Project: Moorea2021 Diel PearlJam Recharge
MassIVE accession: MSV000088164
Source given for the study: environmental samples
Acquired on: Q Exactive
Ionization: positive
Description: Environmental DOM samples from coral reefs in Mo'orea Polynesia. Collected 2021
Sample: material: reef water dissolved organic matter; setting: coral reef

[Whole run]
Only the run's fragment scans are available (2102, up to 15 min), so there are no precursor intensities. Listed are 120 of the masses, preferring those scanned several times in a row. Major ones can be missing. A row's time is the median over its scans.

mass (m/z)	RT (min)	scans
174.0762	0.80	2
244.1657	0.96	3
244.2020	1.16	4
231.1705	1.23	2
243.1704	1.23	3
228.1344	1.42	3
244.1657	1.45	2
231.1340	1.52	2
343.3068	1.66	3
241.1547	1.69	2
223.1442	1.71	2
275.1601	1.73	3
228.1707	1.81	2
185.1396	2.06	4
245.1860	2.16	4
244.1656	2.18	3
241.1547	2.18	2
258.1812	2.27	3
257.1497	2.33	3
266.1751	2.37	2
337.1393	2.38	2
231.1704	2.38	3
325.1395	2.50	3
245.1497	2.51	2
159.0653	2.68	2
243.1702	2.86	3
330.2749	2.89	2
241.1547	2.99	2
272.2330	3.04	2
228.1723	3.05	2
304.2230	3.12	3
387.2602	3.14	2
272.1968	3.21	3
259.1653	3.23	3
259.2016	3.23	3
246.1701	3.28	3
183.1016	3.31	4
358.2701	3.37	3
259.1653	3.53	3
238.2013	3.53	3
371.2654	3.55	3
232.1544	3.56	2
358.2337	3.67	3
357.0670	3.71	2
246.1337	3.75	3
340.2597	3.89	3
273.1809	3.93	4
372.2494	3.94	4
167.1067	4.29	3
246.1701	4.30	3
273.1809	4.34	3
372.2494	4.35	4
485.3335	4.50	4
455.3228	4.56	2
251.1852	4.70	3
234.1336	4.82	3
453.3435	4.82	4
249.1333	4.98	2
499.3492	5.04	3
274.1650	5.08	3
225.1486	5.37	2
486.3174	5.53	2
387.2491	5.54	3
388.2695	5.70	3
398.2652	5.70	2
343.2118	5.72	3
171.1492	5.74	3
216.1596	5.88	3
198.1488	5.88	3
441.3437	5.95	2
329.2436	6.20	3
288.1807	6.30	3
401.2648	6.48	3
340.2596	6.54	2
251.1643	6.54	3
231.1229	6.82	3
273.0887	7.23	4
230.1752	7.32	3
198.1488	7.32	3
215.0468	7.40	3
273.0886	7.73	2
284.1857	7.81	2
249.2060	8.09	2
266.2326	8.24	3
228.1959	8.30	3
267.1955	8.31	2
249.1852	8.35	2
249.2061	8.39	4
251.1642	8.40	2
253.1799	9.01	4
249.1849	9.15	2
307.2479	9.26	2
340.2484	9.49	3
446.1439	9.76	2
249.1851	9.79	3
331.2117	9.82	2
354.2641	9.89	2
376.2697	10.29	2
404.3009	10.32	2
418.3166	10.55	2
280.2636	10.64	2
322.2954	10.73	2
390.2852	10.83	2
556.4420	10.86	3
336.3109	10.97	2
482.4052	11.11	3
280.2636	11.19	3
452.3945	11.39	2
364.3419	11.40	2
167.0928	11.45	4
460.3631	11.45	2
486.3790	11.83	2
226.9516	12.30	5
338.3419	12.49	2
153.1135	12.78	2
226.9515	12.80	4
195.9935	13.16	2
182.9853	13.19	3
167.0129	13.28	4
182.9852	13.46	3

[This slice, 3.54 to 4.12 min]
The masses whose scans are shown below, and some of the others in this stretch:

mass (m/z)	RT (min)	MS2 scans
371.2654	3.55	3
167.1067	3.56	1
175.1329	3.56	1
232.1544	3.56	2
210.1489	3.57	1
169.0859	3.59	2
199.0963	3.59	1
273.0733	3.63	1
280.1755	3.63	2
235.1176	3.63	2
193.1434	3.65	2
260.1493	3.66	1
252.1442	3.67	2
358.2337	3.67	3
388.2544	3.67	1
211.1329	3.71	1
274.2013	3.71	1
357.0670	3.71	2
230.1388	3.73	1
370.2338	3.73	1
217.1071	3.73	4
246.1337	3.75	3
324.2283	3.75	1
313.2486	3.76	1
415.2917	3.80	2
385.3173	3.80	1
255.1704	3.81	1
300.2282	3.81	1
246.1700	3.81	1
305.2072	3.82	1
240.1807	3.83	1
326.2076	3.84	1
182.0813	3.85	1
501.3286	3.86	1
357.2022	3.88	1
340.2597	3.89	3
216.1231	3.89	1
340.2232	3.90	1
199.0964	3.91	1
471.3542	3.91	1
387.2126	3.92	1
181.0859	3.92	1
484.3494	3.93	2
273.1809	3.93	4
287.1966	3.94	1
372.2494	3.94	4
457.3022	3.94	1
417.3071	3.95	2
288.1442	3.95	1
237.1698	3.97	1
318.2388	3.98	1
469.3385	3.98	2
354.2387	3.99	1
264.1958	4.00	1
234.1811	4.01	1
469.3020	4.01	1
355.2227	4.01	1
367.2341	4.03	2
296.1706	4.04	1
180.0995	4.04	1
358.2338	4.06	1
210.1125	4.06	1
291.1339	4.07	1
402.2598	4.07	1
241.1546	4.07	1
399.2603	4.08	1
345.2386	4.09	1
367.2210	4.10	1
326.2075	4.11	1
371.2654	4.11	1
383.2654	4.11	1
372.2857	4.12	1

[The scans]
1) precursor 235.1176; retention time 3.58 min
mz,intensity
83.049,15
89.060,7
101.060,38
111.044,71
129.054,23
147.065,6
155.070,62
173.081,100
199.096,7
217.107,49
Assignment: Tentatively 6-[2-(2-hydroxyethoxy)ethoxy]-6-oxohexanoic acid, O=C(O)CCCCC(=O)OCCOCCO (C10H18O6, [M+H]+). (p = 0.53). Likely class: Hydroxy acids and derivatives.
Chance of each structure for C10H18O6 [M+H]+:
6-[2-(2-hydroxyethoxy)ethoxy]-6-oxohexanoic acid, O=C(O)CCCCC(=O)OCCOCCO: 0.53
bis(2-hydroxyethyl) hexanedioate, O=C(CCCCC(=O)OCCO)OCCO: 0.18
none of these: 0.29
Peak formulas, by exact mass:
83.049 C5H7O+
89.060 C4H9O2+
101.060 C5H9O2+
111.044 C6H7O2+
129.054 C6H9O3+
147.065 C6H11O4+ (loss of C4H8O2)
155.070 C8H11O3+
173.081 C8H13O4+ (loss of C2H6O2)
199.096 C10H15O4+ (loss of 2 H2O)
217.107 C10H17O5+ (loss of H2O)

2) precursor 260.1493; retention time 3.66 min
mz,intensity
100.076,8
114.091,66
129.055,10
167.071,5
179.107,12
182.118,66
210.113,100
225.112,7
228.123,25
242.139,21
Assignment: [M+H]+ of C12H21NO5; a weak lead is 6-(5-carboxypentylamino)-6-oxohexanoic acid, O=C(O)CCCCCNC(=O)CCCCC(=O)O or something close to it. (p = 0.51). Likely class: Fatty Acyls.
Chance of each structure for C12H21NO5 [M+H]+:
6-(5-carboxypentylamino)-6-oxohexanoic acid, O=C(O)CCCCCNC(=O)CCCCC(=O)O: 0.33
none of these: 0.67
Peak formulas, by exact mass:
100.076 C5H10NO+
114.091 C6H12NO+
129.055 C6H9O3+
167.071 C9H11O3+
179.107 C11H15O2+
182.118 C10H16NO2+ (loss of C2H6O3)
210.113 C11H16NO3+
225.112 C12H17O4+ (loss of H2O + NH3)
228.123 C11H18NO4+ (loss of CH4O)
242.139 C12H20NO4+ (loss of H2O)

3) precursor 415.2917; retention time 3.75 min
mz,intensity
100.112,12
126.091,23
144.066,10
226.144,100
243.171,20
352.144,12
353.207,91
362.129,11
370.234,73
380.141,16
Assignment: The ion is C20H39N4O5+. This scan alone may not settle the call. (p = 0.91).
Peak formulas, by exact mass:
100.112 C6H14N+
126.091 C7H12NO+
144.066 C6H10NO3+
226.144 C12H20NO3+
243.171 C12H23N2O3+
370.234 C18H32N3O5+ (loss of C2H7N)

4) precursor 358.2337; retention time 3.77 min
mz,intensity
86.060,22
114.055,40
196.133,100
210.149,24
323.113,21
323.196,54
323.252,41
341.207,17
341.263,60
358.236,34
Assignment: Ion formula probably C17H32N3O5+. (p = 0.80).
Peak formulas, by exact mass:
86.060 C4H8NO+
114.055 C5H8NO2+
196.133 C11H18NO2+
210.149 C12H20NO2+
323.196 C17H27N2O4+ (loss of H2O + NH3)
341.207 C17H29N2O5+ (loss of NH3)
358.236 precursor

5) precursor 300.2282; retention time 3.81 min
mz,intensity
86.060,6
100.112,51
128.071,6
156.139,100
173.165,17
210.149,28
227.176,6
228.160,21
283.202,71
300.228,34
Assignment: C15H30N3O3+; most likely C15H29N3O3 as [M+H]+. No structure assigned. (p = 0.87).
Peak formulas, by exact mass:
86.060 C4H8NO+
100.112 C6H14N+
128.071 C6H10NO2+
156.139 C9H18NO+
173.165 C9H21N2O+
210.149 C12H20NO2+ (loss of C3H10N2O)
227.176 C12H23N2O2+ (loss of C3H7NO)
228.160 C12H22NO3+ (loss of C3H8N2)
283.202 C15H27N2O3+ (loss of NH3)
300.228 precursor

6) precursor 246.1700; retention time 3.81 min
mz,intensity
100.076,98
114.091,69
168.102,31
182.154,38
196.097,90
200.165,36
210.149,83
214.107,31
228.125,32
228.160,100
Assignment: The ion is C12H24NO4+. (p = 1.00).
Peak formulas, by exact mass:
100.076 C5H10NO+
114.091 C6H12NO+
168.102 C9H14NO2+
182.154 C11H20NO+ (loss of CH2O2 + H2O)
200.165 C11H22NO2+ (loss of CH2O2)
210.149 C12H20NO2+ (loss of 2 H2O)
228.160 C12H22NO3+ (loss of H2O)

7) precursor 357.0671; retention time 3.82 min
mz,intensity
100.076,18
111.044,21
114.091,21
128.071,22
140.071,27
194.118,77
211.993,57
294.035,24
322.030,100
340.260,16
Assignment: Neutral losses: H2O + NH3 to 322.030. Formula candidates: C14H18N2O5PS+ 0.53; C15H18ClN2O4S+ 0.46. If right, neutral C14H17N2O5PS, [M+H]+. Under C14H18N2O5PS+: fragments: 322.030 C14H13NO4PS+, 294.035 C13H13NO3PS+, 194.118 C11H16NO2+, 140.071 C7H10NO2+, 128.071 C6H10NO2+, 114.091 C6H12NO+, 111.044 C6H7O2+, 100.076 C5H10NO+. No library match.

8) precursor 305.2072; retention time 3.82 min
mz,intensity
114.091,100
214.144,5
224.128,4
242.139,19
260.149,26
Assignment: The ion is C14H29N2O5+. (p = 0.97).
Chance of each structure for C14H25NO5 [M+NH4]+:
O=C(O)CCCCCCC(=O)NCCCCCC(=O)O (in silico): 0.12
none of these: 0.88
Peak formulas, by exact mass:
114.091 C6H12NO+
214.144 C11H20NO3+ (loss of C3H9NO2)
224.128 C12H18NO3+
242.139 C12H20NO4+
260.149 C12H22NO5+ (loss of C2H7N)

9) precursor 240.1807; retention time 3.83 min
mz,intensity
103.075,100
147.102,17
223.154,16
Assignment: [M+NH4]+ of C10H22O5: Tetraglyme, COCCOCCOCCOCCOC. (p = 0.97). Likely class: Organooxygen compounds.
Chance of each structure for C10H22O5 [M+NH4]+:
Tetraglyme, COCCOCCOCCOCCOC: 0.97
none of these: 0.03
Peak formulas, by exact mass:
103.075 C5H11O2+
147.102 C7H15O3+
223.154 C10H23O5+ (loss of NH3)

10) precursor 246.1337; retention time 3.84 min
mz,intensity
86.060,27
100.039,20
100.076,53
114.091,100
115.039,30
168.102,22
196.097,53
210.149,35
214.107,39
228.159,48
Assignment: C11H20NO5+; most likely C11H19NO5 as [M+H]+. No structure assigned. (p = 0.94).
Peak formulas, by exact mass:
86.060 C4H8NO+
100.039 C4H6NO2+
100.076 C5H10NO+
114.091 C6H12NO+
115.039 C5H7O3+
168.102 C9H14NO2+ (loss of C2H6O3)
196.097 C10H14NO3+
214.107 C10H16NO4+ (loss of CH4O)

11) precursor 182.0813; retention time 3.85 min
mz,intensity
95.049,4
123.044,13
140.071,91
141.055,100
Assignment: The ion is C9H12NO3+. (p = 1.00).
Peak formulas, by exact mass:
95.049 C6H7O+ (loss of C3H5NO2)
123.044 C7H7O2+ (loss of C2H5NO)
140.071 C7H10NO2+ (loss of C2H2O)
141.055 C7H9O3+ (loss of C2H3N)

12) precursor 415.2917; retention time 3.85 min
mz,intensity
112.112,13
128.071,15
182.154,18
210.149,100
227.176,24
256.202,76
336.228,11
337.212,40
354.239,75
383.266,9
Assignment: The ion is C20H39N4O5+. (p = 0.94).
Peak formulas, by exact mass:
112.112 C7H14N+
128.071 C6H10NO2+
182.154 C11H20NO+
210.149 C12H20NO2+
227.176 C12H23N2O2+
256.202 C13H26N3O2+
336.228 C18H30N3O3+
337.212 C18H29N2O4+
354.239 C18H32N3O4+ (loss of C2H7NO)
383.266 C19H35N4O4+ (loss of CH4O)

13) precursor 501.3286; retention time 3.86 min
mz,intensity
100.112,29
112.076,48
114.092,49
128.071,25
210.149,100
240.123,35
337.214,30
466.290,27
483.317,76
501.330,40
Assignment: C24H45N4O7+; most likely C24H44N4O7 as [M+H]+. No structure assigned. (p = 0.83).
Peak formulas, by exact mass:
100.112 C6H14N+
112.076 C6H10NO+
114.092 C6H12NO+
128.071 C6H10NO2+
210.149 C12H20NO2+
240.123 C12H18NO4+
466.290 C24H40N3O6+ (loss of H2O + NH3)
483.317 C24H43N4O6+ (loss of H2O)
501.330 precursor

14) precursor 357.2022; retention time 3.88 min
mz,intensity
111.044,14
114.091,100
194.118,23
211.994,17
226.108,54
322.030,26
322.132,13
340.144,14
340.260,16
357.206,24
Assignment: Ion formula probably C17H29N2O6+. (p = 0.65).
Peak formulas, by exact mass:
111.044 C6H7O2+
114.091 C6H12NO+
194.118 C11H16NO2+
226.108 C11H16NO4+
357.206 precursor

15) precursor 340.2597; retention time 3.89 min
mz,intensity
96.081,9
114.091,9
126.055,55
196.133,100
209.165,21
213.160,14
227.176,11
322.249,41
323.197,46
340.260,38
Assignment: The ion is C18H34N3O3+. (p = 0.92).
Peak formulas, by exact mass:
96.081 C6H10N+
114.091 C6H12NO+
126.055 C6H8NO2+
196.133 C11H18NO2+
209.165 C12H21N2O+
213.160 C11H21N2O2+
227.176 C12H23N2O2+
322.249 C18H32N3O2+ (loss of H2O)
340.260 precursor

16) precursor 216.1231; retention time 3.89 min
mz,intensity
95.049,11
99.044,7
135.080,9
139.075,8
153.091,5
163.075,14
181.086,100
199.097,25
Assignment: The ion is C10H18NO4+. (p = 1.00).
Peak formulas, by exact mass:
95.049 C6H7O+
99.044 C5H7O2+
135.080 C9H11O+
139.075 C8H11O2+ (loss of C2H7NO2)
153.091 C9H13O2+ (loss of CH5NO2)
163.075 C10H11O2+ (loss of 2 H2O + NH3)
181.086 C10H13O3+ (loss of H2O + NH3)
199.097 C10H15O4+ (loss of NH3)

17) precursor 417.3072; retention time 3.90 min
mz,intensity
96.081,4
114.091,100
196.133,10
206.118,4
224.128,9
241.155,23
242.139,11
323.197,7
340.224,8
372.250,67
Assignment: Ion formula probably C20H41N4O5+. This scan alone may not settle the call. (p = 0.69).
Peak formulas, by exact mass:
96.081 C6H10N+
114.091 C6H12NO+
196.133 C11H18NO2+
206.118 C12H16NO2+
224.128 C12H18NO3+
241.155 C12H21N2O3+
242.139 C12H20NO4+
340.224 C17H30N3O4+
372.250 C18H34N3O5+ (loss of C2H7N)

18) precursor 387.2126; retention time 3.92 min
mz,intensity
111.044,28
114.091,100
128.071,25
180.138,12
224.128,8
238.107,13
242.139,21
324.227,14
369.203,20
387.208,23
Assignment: Ion formula probably C18H31N2O7+. (p = 0.56).
Peak formulas, by exact mass:
111.044 C6H7O2+
114.091 C6H12NO+
128.071 C6H10NO2+
180.138 C11H18NO+
224.128 C12H18NO3+
238.107 C12H16NO4+
242.139 C12H20NO4+
369.203 C18H29N2O6+ (loss of H2O)
387.208 precursor

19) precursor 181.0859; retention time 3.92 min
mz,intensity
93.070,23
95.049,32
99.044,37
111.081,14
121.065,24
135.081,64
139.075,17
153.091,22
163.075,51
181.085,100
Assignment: The ion is C10H13O3+. Possibly formed in the source. (p = 1.00).
Peak formulas, by exact mass:
93.070 C7H9+ (loss of C3H4O3)
95.049 C6H7O+ (loss of C4H6O2)
99.044 C5H7O2+ (loss of C5H6O)
111.081 C7H11O+ (loss of C3H2O2)
121.065 C8H9O+ (loss of C2H4O2)
135.081 C9H11O+ (loss of CH2O2)
139.075 C8H11O2+ (loss of C2H2O)
153.091 C9H13O2+ (loss of CO)
163.075 C10H11O2+ (loss of H2O)
181.085 precursor

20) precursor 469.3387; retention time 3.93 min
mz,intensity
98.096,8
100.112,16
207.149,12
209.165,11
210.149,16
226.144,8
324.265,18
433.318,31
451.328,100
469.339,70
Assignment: C24H45N4O5+; most likely C24H44N4O5 as [M+H]+. No structure assigned. (p = 0.96). Likely class: Lactams.
Peak formulas, by exact mass:
98.096 C6H12N+
100.112 C6H14N+
207.149 C12H19N2O+
209.165 C12H21N2O+
210.149 C12H20NO2+
226.144 C12H20NO3+
324.265 C18H34N3O2+
433.318 C24H41N4O3+ (loss of 2 H2O)
451.328 C24H43N4O4+ (loss of H2O)
469.339 precursor

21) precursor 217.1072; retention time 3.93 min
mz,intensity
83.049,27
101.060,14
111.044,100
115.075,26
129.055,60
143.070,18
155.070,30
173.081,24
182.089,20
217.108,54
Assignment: The ion is C10H17O5+. (p = 0.94).
Peak formulas, by exact mass:
83.049 C5H7O+
101.060 C5H9O2+
111.044 C6H7O2+
115.075 C6H11O2+
129.055 C6H9O3+ (loss of C4H8O2)
143.070 C7H11O3+ (loss of C3H6O2)
155.070 C8H11O3+ (loss of C2H6O2)
173.081 C8H13O4+ (loss of C2H4O)
217.108 precursor

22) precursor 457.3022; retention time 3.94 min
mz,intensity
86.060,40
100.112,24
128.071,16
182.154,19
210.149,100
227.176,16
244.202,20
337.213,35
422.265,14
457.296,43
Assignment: C22H41N4O6+; most likely C22H40N4O6 as [M+H]+. No structure assigned. (p = 0.98). Likely class: Carboxylic acids and derivatives.
Chance of each structure for C22H40N4O6 [M+H]+:
NC(=O)CCCCC(=O)NCCCCCCNC(=O)CCCCC(=O)NCCCC(=O)O (in silico): 0.16
none of these: 0.84
Peak formulas, by exact mass:
86.060 C4H8NO+
100.112 C6H14N+
128.071 C6H10NO2+
182.154 C11H20NO+
210.149 C12H20NO2+
227.176 C12H23N2O2+
244.202 C12H26N3O2+
337.213 C18H29N2O4+
422.265 C22H36N3O5+ (loss of H2O + NH3)

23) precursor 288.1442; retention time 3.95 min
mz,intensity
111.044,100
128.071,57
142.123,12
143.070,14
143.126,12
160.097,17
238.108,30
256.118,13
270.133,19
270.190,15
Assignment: The ion is C13H22NO6+. (p = 1.00).
Peak formulas, by exact mass:
111.044 C6H7O2+
128.071 C6H10NO2+
142.123 C8H16NO+
143.070 C7H11O3+
160.097 C7H14NO3+
238.108 C12H16NO4+
256.118 C12H18NO5+ (loss of CH4O)
270.133 C13H20NO5+ (loss of H2O)

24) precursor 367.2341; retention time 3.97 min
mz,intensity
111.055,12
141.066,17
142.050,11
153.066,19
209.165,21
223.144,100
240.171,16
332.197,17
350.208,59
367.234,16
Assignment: C18H31N4O4+; most likely C18H30N4O4 as [M+H]+. No structure assigned. (p = 0.72).
Peak formulas, by exact mass:
111.055 C5H7N2O+
141.066 C6H9N2O2+
142.050 C6H8NO3+
153.066 C7H9N2O2+
209.165 C12H21N2O+
223.144 C12H19N2O2+
240.171 C12H22N3O2+
332.197 C18H26N3O3+ (loss of H2O + NH3)
350.208 C18H28N3O4+ (loss of NH3)
367.234 precursor

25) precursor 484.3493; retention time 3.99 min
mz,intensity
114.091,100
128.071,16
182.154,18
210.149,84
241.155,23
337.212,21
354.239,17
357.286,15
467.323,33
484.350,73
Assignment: C24H46N5O5+; most likely C24H45N5O5 as [M+H]+. No structure assigned. (p = 0.98).
Peak formulas, by exact mass:
114.091 C6H12NO+
128.071 C6H10NO2+
182.154 C11H20NO+
210.149 C12H20NO2+
241.155 C12H21N2O3+
337.212 C18H29N2O4+
354.239 C18H32N3O4+
357.286 C18H37N4O3+
467.323 C24H43N4O5+ (loss of NH3)
484.350 precursor

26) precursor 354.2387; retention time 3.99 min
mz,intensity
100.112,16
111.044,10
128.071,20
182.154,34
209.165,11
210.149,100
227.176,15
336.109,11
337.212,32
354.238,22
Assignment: The ion is C18H32N3O4+. (p = 0.99).
Peak formulas, by exact mass:
100.112 C6H14N+
111.044 C6H7O2+
128.071 C6H10NO2+
182.154 C11H20NO+
209.165 C12H21N2O+
210.149 C12H20NO2+
227.176 C12H23N2O2+
337.212 C18H29N2O4+ (loss of NH3)
354.238 precursor

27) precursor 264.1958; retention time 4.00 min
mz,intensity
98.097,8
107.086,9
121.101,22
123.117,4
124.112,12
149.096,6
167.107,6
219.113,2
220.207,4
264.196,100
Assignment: The ion is C16H26NO2+. (p = 1.00).
Peak formulas, by exact mass:
98.097 C6H12N+
107.086 C8H11+
121.101 C9H13+
123.117 C9H15+
124.112 C8H14N+
149.096 C10H13O+
167.107 C10H15O2+ (loss of C6H11N)
220.207 C15H26N+ (loss of CO2)
264.196 precursor

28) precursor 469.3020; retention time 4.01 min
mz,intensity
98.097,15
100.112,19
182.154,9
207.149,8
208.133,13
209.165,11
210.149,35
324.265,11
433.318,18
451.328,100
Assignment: Low-mass fragments fit 100.112 C6H14N+, 98.097 C6H12N+. No confident formula. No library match.

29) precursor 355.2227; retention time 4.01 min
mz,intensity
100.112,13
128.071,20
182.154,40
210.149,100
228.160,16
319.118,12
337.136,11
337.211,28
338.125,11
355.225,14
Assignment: The ion is C18H31N2O5+. (p = 0.99).
Peak formulas, by exact mass:
100.112 C6H14N+
128.071 C6H10NO2+
182.154 C11H20NO+
210.149 C12H20NO2+
228.160 C12H22NO3+
337.211 C18H29N2O4+ (loss of H2O)
355.225 precursor

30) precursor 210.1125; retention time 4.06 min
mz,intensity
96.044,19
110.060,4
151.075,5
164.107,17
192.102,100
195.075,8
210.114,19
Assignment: The ion is C11H16NO3+. Possibly formed in the source. (p = 1.00).
Peak formulas, by exact mass:
96.044 C5H6NO+
110.060 C6H8NO+
151.075 C9H11O2+ (loss of C2H5NO)
164.107 C10H14NO+ (loss of CH2O2)
192.102 C11H14NO2+ (loss of H2O)
210.114 precursor

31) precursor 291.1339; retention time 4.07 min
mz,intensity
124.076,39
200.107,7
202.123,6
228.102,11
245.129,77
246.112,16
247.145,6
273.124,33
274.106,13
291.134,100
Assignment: The ion is C15H19N2O4+. (p = 1.00).
Peak formulas, by exact mass:
124.076 C7H10NO+
200.107 C13H14NO+ (loss of C2H5NO3)
202.123 C13H16NO+ (loss of C2H3NO3)
228.102 C14H14NO2+ (loss of CH5NO2)
245.129 C14H17N2O2+ (loss of CH2O2)
246.112 C14H16NO3+ (loss of CH3NO)
247.145 C14H19N2O2+ (loss of CO2)
273.124 C15H17N2O3+ (loss of H2O)
291.134 precursor

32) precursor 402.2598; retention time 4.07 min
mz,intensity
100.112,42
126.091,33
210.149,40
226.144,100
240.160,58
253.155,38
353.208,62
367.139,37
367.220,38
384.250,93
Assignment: C19H36N3O6+; most likely C19H35N3O6 as [M+H]+. No structure assigned. (p = 0.85).
Peak formulas, by exact mass:
100.112 C6H14N+
126.091 C7H12NO+
210.149 C12H20NO2+
226.144 C12H20NO3+
240.160 C13H22NO3+
253.155 C13H21N2O3+
353.208 C18H29N2O5+
384.250 C19H34N3O5+ (loss of H2O)

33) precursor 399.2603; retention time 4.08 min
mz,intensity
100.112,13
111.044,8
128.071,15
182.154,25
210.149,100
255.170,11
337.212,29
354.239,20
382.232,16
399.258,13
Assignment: C19H35N4O5+; most likely C19H34N4O5 as [M+H]+. No structure assigned. (p = 0.89). Likely class: Carboxylic acids and derivatives.
Peak formulas, by exact mass:
100.112 C6H14N+
111.044 C6H7O2+
128.071 C6H10NO2+
182.154 C11H20NO+
210.149 C12H20NO2+
255.170 C13H23N2O3+
337.212 C18H29N2O4+ (loss of CH6N2O)
354.239 C18H32N3O4+ (loss of CH3NO)
399.258 precursor

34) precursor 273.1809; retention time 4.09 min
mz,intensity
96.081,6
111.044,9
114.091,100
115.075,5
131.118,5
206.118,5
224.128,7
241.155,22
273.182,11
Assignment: C13H25N2O4+; most likely C13H24N2O4 as [M+H]+. No structure assigned. (p = 0.99). Likely class: Fatty Acyls.
Chance of each structure for C13H24N2O4 [M+H]+:
NC(=O)CCCCCNC(=O)CCCCCC(=O)O (in silico): 0.07
COC(=O)CCCCC(=O)NCCCCCC(N)=O (in silico): 0.05
none of these: 0.88
Peak formulas, by exact mass:
96.081 C6H10N+
111.044 C6H7O2+
114.091 C6H12NO+
115.075 C6H11O2+
131.118 C6H15N2O+
206.118 C12H16NO2+
224.128 C12H18NO3+
241.155 C12H21N2O3+ (loss of CH4O)
273.182 precursor

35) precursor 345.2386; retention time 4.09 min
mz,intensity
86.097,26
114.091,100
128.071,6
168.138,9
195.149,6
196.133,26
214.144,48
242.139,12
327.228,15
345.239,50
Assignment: C17H33N2O5+; most likely C17H32N2O5 as [M+H]+. No structure assigned. (p = 0.98). Likely class: Fatty Acyls.
Peak formulas, by exact mass:
86.097 C5H12N+
114.091 C6H12NO+
128.071 C6H10NO2+
168.138 C10H18NO+
195.149 C11H19N2O+
196.133 C11H18NO2+
214.144 C11H20NO3+
242.139 C12H20NO4+
327.228 C17H31N2O4+ (loss of H2O)
345.239 precursor

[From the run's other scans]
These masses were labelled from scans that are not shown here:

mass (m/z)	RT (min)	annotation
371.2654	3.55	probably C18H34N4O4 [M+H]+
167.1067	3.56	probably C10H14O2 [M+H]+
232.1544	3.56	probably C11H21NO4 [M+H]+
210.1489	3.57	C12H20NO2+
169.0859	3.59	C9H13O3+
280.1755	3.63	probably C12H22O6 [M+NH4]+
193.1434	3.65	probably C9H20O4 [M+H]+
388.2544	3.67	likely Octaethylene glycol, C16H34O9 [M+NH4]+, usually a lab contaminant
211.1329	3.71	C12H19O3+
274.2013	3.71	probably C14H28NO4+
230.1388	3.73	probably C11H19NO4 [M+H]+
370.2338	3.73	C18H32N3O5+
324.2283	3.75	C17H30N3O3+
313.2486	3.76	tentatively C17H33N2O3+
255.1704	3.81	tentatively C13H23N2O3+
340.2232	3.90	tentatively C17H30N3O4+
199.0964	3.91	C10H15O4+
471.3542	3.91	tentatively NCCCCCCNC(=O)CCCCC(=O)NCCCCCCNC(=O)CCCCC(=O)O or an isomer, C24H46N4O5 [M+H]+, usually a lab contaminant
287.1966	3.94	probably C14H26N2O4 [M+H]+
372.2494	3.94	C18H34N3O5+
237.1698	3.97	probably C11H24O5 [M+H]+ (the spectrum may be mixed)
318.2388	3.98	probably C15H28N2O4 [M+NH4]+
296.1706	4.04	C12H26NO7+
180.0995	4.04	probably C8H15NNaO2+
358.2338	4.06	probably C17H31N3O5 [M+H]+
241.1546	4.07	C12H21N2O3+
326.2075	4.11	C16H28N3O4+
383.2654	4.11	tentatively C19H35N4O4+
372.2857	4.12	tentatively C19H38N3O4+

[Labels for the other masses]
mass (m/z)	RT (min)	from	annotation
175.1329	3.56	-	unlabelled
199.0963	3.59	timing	probably [M+H-2H2O]+ of the molecule that gives 235.1176 (C10H18O6), usually a lab contaminant
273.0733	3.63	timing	probably [M+K]+ of the molecule that gives 235.1176 (C10H18O6), usually a lab contaminant
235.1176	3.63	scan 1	tentatively 6-[2-(2-hydroxyethoxy)ethoxy]-6-oxohexanoic acid, C10H18O6 [M+H]+, usually a lab contaminant
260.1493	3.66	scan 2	tentatively 6-(5-carboxypentylamino)-6-oxohexanoic acid or an isomer, C12H21NO5 [M+H]+, usually a lab contaminant
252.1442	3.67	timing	probably [M+NH4]+ of the molecule that gives 235.1176 (C10H18O6), usually a lab contaminant
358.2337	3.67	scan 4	tentatively C17H32N3O5+
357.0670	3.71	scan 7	unlabelled
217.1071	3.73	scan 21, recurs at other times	C10H17O5+ (perhaps background, or a peak's tail)
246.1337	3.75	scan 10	probably C11H19NO5 [M+H]+
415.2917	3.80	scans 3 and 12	probably C20H39N4O5+
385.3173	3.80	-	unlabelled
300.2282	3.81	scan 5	probably C15H29N3O3 [M+H]+
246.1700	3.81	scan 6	C12H24NO4+
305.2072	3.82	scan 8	C14H29N2O5+
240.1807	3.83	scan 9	Tetraglyme, C10H22O5 [M+NH4]+, usually a lab contaminant
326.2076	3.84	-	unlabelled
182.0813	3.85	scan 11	C9H12NO3+
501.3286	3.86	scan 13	probably C24H44N4O7 [M+H]+
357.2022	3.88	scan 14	tentatively C17H29N2O6+
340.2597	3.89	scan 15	C18H34N3O3+
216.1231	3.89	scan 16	C10H18NO4+
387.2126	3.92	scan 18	tentatively C18H31N2O7+
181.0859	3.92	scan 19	C10H13O3+
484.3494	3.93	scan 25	probably C24H45N5O5 [M+H]+
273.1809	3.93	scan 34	probably C13H24N2O4 [M+H]+
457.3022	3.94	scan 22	probably C22H40N4O6 [M+H]+
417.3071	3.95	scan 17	tentatively C20H41N4O5+
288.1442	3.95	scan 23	C13H22NO6+
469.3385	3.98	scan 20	probably C24H44N4O5 [M+H]+
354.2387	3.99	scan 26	C18H32N3O4+
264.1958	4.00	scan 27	C16H26NO2+
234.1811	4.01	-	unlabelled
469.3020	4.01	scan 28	unlabelled
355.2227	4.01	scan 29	C18H31N2O5+
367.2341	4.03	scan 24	probably C18H30N4O4 [M+H]+
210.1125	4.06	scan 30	C11H16NO3+
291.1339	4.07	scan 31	C15H19N2O4+
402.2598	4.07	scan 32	probably C19H35N3O6 [M+H]+
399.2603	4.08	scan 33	probably C19H34N4O5 [M+H]+
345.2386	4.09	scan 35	probably C17H32N2O5 [M+H]+
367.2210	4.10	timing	probably [M+Na]+ of the molecule that gives 345.2386 (C17H32N2O5)
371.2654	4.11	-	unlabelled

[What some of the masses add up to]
- At 3.63 min, 4 masses probably come from one molecule, tentatively 6-[2-(2-hydroxyethoxy)ethoxy]-6-oxohexanoic acid (C10H18O6), usually a lab contaminant: 235.1176 [M+H]+, 252.1442 [M+NH4]+, 273.0733 [M+K]+ and 199.0963 [M+H-2H2O]+.
- At 4.09 min, 2 masses probably come from one molecule, C17H32N2O5: 345.2386 [M+H]+ and 367.2210 [M+Na]+.